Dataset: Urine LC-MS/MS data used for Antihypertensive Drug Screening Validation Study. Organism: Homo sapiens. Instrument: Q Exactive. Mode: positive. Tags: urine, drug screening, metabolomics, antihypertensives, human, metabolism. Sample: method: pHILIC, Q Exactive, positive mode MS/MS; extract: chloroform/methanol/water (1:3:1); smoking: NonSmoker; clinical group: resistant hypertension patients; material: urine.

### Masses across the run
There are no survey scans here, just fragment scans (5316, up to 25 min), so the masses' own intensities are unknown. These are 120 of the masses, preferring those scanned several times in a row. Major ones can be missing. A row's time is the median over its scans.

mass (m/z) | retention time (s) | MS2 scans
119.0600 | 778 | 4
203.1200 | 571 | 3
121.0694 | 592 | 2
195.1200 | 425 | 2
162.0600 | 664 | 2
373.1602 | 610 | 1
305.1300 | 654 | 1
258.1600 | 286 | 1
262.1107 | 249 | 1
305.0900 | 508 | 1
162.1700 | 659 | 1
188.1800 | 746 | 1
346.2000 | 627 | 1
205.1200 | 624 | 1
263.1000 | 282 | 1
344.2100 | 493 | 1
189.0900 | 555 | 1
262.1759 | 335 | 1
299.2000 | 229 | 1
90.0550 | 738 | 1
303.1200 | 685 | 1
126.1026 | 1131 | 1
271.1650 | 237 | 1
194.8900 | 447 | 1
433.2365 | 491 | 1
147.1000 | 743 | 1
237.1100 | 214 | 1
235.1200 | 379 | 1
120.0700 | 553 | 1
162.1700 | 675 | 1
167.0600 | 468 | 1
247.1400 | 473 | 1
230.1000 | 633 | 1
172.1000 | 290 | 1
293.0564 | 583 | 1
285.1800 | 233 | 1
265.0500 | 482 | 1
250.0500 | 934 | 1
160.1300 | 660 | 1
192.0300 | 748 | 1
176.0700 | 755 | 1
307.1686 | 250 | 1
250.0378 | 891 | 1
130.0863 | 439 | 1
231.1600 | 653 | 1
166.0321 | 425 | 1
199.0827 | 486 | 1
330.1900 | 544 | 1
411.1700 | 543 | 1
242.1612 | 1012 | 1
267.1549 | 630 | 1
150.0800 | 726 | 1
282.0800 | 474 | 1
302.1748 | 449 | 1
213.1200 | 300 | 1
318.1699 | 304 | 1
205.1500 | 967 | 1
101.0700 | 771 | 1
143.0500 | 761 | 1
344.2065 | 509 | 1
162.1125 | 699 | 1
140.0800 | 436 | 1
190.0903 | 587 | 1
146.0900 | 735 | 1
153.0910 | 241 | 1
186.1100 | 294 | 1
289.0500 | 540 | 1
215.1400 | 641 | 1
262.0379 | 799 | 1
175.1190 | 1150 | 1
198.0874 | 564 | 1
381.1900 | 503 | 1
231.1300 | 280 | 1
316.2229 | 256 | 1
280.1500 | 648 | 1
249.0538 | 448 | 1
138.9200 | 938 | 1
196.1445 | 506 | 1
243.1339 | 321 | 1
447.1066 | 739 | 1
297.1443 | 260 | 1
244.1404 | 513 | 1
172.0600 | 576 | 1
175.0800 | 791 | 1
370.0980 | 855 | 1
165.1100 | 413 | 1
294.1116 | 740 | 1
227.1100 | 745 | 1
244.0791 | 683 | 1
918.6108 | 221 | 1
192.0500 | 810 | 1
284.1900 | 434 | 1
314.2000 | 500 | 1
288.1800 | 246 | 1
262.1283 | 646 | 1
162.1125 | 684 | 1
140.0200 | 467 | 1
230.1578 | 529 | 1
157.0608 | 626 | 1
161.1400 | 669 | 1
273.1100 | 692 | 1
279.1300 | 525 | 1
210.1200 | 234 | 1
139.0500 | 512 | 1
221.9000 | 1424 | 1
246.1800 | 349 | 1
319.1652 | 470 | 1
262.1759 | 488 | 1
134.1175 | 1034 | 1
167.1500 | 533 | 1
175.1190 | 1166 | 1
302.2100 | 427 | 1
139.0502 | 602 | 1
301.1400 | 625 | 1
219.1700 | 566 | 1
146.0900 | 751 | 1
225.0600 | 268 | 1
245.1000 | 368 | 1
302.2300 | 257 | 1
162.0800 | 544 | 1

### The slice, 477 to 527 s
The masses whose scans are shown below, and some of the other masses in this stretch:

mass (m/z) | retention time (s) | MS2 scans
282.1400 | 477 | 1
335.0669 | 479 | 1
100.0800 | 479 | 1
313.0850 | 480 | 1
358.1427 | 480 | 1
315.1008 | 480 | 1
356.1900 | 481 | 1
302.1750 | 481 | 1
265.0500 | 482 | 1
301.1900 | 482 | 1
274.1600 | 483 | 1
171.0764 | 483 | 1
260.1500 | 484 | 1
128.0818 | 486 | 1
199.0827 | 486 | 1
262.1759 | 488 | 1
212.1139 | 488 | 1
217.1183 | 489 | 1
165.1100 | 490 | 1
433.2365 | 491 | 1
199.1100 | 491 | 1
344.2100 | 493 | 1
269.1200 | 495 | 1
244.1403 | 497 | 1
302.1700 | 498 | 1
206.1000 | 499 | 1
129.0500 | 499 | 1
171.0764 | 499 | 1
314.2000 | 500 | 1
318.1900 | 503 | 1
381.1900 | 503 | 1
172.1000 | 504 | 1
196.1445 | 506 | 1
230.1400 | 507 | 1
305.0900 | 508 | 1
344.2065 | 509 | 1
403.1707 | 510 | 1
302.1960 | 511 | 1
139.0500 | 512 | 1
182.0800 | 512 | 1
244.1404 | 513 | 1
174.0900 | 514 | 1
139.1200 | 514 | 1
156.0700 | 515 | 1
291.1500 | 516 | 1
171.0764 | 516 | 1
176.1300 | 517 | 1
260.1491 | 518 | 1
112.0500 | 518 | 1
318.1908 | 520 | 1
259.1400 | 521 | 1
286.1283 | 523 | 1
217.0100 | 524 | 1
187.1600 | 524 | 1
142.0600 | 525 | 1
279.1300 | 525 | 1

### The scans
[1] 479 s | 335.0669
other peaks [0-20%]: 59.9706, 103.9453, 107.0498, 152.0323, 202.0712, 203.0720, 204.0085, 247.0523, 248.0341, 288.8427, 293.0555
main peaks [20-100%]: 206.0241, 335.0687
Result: Small ions: 107.0498 C7H7O+.

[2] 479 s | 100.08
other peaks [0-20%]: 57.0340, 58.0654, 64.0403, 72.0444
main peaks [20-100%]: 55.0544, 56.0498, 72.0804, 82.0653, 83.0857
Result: Not annotated.

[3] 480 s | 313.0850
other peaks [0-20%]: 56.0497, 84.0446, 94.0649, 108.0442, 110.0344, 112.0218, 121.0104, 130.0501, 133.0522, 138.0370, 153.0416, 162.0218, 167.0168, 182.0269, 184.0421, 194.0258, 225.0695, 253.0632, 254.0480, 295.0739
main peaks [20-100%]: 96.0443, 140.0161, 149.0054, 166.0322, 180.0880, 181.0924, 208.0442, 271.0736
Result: Small ions: 110.0344 C4H4N3O+, 108.0442 C6H6NO+, 96.0443 C5H6NO+.

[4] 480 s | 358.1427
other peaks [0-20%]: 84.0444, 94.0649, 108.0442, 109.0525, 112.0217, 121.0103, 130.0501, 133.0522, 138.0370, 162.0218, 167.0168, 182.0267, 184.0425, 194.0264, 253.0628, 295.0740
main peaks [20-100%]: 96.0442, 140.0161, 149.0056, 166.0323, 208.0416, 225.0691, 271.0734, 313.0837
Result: Small ions: 130.0501 C5H8NO3+, 108.0442 C6H6NO+, 96.0442 C5H6NO+.

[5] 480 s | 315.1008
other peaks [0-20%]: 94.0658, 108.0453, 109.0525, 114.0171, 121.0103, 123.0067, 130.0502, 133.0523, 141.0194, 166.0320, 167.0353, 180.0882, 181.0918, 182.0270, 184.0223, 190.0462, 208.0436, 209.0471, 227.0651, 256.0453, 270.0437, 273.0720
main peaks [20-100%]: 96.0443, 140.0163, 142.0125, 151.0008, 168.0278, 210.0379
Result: Small ions: 96.0443 C5H6NO+.

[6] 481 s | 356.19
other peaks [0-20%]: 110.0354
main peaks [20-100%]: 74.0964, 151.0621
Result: Small ions: 110.0354 C4H4N3O+, 74.0964 C4H12N+.

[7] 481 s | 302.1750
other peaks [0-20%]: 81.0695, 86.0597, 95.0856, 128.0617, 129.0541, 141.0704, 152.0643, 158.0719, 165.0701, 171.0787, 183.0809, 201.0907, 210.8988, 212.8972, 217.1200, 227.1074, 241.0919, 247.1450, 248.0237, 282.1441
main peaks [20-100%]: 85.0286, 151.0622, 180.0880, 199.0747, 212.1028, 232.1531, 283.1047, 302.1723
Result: Small ions: 141.0704 C11H9+, 95.0856 C7H11+, 86.0597 C4H8NO+, 85.0286 C4H5O2+, 81.0695 C6H9+.

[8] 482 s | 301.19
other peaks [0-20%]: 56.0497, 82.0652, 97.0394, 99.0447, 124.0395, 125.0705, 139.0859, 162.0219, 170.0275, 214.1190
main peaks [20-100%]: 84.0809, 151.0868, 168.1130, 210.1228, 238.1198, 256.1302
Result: Small ions: 151.0868 C8H11N2O+, 84.0809 C5H10N+, 56.0497 C3H6N+. Possible markers: 84.0809 (lysine or pipecolate immonium).

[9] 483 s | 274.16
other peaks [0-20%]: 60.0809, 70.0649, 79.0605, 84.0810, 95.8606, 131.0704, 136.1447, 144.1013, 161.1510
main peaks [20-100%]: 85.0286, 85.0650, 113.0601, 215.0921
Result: Small ions: 113.0601 C6H9O2+, 85.0650 C5H9O+, 85.0286 C4H5O2+, 60.0809 C3H10N+. Possible markers: 85.0286 (the acylcarnitine marker).

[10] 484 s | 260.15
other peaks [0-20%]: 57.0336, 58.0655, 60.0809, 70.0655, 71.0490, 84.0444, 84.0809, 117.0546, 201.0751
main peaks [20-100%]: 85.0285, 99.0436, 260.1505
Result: Level 3: CAR 5:1;O | C12H21NO5 | [M+H]+. The places of the oxygens and of any double bond are not determined.
Fragment ions:
- 260.1505: C12H22NO5+ (precursor)
- 201.0751: C9H13O5+ (C3H9N lost)
- 99.0436: C5H7O2+
- 85.0285: C4H5O2+
- 84.0809: C5H10N+
- 71.0490: C4H7O+
- 60.0809: C3H10N+

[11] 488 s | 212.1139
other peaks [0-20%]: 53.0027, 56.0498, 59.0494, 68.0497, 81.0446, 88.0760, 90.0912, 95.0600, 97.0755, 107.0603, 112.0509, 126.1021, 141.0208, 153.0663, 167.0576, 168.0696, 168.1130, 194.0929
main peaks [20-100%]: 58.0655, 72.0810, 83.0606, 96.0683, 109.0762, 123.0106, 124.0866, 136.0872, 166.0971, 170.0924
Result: Small ions: 170.0924 C7H12N3O2+, 166.0971 C8H12N3O+, 153.0663 C7H9N2O2+, 136.0872 C7H10N3+, 124.0866 C6H10N3+, 109.0762 C6H9N2+, 95.0600 C5H7N2+, 90.0912 C4H12NO+, 88.0760 C4H10NO+, 83.0606 C4H7N2+, 81.0446 C4H5N2+, 72.0810 C4H10N+, 59.0494 C3H7O+, 58.0655 C3H8N+.

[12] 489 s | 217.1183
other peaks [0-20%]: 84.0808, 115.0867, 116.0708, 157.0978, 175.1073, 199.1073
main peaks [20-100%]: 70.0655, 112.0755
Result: Level 2: 2,5-Bis(acetylamino)pentanoic acid | C9H16N2O4 | [M+H]+ | C(=O)(O)C(CCCNC(C)=O)NC(C)=O. (Organic acids and derivatives > Carboxylic acids and derivatives).
Fragment ions:
- 199.1073: C9H15N2O3+ (H2O lost)
- 175.1073: C7H15N2O3+ (C2H2O lost)
- 157.0978: C7H13N2O2+ (C2H4O2 lost)
- 116.0708: C5H10NO2+
- 115.0867: C5H11N2O+
- 112.0755: C6H10NO+
- 84.0808: C5H10N+
- 70.0655: C4H8N+

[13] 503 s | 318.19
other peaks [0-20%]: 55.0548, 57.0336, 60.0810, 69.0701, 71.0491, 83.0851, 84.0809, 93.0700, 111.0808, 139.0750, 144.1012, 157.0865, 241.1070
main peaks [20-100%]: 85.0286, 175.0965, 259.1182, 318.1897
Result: Suberoyl-L-carnitine, C15H27NO6, [M+H]+, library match (level 2). SMILES C[N+](C)(C)C(CCC(=O)[O-])OC(=O)CCCCCCC(=O)O.
Fragment ions:
- 318.1897: C15H28NO6+ (precursor)
- 259.1182: C12H19O6+ (C3H9N lost)
- 241.1070: C12H17O5+
- 175.0965: C8H15O4+ (piece *OC(=O)CCCCCCC(=O)O)
- 157.0865: C8H13O3+ (piece *C(=O)CCCCCCC(=O)O)
- 144.1012: C7H14NO2+ (piece *C(CCC(=O)[O-])[N+](C)(C)C)
- 139.0750: C8H11O2+
- 111.0808: C7H11O+
- 85.0286: C4H5O2+
- 83.0851: C6H11+
- 69.0701: C5H9+
- 60.0810: C3H10N+ protonated trimethylamine

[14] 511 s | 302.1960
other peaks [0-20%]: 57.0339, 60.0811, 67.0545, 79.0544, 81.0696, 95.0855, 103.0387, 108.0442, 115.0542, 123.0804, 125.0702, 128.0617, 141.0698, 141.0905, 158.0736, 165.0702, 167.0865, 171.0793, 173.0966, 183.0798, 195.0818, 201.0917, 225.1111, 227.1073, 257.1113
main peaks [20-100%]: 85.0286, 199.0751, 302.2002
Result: acylcarnitine; CAR 8:1;O; C15H27NO5; [M+H]+.
Fragment ions:
- 173.0966: C12H13O+
- 165.0702: C13H9+
- 141.0905: C8H13O2+
- 141.0698: C11H9+
- 128.0617: C10H8+•
- 123.0804: C8H11O+
- 115.0542: C9H7+
- 108.0442: C6H6NO+
- 103.0387: C4H7O3+
- 95.0855: C7H11+
- 85.0286: C4H5O2+
- 81.0696: C6H9+
- 79.0544: C6H7+
- 67.0545: C5H7+
- 60.0811: C3H10N+
- 57.0339: C3H5O+

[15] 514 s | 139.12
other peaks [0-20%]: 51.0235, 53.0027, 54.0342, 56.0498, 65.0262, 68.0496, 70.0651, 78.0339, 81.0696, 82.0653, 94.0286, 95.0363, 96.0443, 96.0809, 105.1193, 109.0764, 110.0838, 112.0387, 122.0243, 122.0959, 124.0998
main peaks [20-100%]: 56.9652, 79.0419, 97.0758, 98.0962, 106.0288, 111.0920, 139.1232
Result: No annotation.

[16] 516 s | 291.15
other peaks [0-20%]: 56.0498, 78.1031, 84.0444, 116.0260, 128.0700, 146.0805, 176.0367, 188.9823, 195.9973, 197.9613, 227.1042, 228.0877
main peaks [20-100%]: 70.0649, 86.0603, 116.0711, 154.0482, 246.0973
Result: Small ions: 116.0711 C5H10NO2+, 86.0603 C4H8NO+, 84.0444 C4H6NO+, 70.0649 C4H8N+, 56.0498 C3H6N+. Possible markers: 70.0649 (proline immonium).

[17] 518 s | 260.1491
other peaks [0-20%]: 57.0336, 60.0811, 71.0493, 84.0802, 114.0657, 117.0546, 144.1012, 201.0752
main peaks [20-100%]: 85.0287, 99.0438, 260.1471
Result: Lipid: CAR 5:1;O (C12H21NO5, [M+H]+).
Fragment ions:
- 260.1471: C12H22NO5+ (precursor)
- 201.0752: C9H13O5+ (C3H9N lost)
- 144.1012: C7H14NO2+
- 117.0546: C5H9O3+
- 99.0438: C5H7O2+
- 85.0287: C4H5O2+
- 71.0493: C4H7O+
- 60.0811: C3H10N+
- 57.0336: C3H5O+

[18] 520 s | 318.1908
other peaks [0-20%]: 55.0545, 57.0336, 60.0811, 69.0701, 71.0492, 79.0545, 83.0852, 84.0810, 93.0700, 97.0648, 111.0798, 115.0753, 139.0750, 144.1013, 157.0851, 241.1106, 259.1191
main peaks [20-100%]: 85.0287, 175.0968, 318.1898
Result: Level 3: CAR 8:1;O2 | C15H27NO6 | [M+H]+. Only the carbons, unsaturation and extra oxygens of the chain are known.
Fragment ions:
- 318.1898: C15H28NO6+ (precursor)
- 175.0968: C8H15O4+
- 157.0851: C8H13O3+
- 144.1013: C7H14NO2+
- 139.0750: C8H11O2+
- 115.0753: C6H11O2+
- 85.0287: C4H5O2+
- 84.0810: C5H10N+
- 83.0852: C6H11+
- 79.0545: C6H7+
- 71.0492: C4H7O+
- 69.0701: C5H9+
- 60.0811: C3H10N+
- 55.0545: C4H7+

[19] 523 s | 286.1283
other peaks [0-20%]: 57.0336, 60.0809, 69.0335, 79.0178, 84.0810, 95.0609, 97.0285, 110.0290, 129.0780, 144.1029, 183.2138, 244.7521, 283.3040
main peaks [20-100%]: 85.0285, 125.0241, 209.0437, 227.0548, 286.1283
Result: Small ions: 97.0285 C5H5O2+, 85.0285 C4H5O2+, 79.0178 C5H3O+. Possible markers: 85.0285 (the acylcarnitine marker).

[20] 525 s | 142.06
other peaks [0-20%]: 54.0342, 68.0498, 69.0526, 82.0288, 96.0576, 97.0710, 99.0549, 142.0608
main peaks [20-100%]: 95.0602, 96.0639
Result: Small ions: 95.0602 C5H7N2+, 82.0288 C4H4NO+.

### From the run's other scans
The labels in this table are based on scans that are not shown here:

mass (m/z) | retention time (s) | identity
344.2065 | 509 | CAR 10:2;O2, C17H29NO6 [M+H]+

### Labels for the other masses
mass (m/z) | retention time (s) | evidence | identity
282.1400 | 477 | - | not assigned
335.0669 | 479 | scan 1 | not assigned
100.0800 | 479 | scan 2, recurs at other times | not assigned (perhaps background, or a peak's tail)
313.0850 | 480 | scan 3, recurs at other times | not assigned (perhaps background, or a peak's tail)
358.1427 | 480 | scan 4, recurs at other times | not assigned (perhaps background, or a peak's tail)
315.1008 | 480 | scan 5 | not assigned
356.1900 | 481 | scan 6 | not assigned
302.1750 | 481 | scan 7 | not assigned
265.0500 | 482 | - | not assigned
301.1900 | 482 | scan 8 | not assigned
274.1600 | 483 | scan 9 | not assigned
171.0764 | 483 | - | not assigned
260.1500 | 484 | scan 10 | CAR 5:1;O, C12H21NO5 [M+H]+
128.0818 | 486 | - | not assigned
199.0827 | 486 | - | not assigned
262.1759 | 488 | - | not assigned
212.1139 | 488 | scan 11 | not assigned
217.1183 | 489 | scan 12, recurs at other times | putatively 2,5-Bis(acetylamino)pentanoic acid, C9H16N2O4 [M+H]+ (perhaps background, or a peak's tail)
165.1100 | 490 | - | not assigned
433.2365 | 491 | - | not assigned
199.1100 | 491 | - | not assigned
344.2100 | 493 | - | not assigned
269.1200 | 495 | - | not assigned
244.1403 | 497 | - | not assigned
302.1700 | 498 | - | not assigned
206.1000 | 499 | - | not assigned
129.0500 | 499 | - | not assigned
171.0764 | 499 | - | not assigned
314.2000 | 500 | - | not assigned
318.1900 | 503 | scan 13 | putatively Suberoyl-L-carnitine, C15H27NO6 [M+H]+
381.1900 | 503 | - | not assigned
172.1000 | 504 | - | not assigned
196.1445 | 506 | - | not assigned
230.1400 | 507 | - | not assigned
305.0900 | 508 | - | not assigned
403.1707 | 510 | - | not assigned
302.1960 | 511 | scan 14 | CAR 8:1;O, C15H27NO5 [M+H]+
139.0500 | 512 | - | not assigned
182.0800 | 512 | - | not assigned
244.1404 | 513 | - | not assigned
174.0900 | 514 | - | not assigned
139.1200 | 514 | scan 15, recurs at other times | not assigned (perhaps background, or a peak's tail)
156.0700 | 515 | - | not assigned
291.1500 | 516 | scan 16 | not assigned
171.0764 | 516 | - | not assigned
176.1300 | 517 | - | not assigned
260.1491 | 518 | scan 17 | CAR 5:1;O, C12H21NO5 [M+H]+
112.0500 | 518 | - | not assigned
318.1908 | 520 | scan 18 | CAR 8:1;O2, C15H27NO6 [M+H]+
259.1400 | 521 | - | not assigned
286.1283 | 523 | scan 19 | not assigned
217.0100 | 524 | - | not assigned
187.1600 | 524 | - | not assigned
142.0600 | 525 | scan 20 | not assigned
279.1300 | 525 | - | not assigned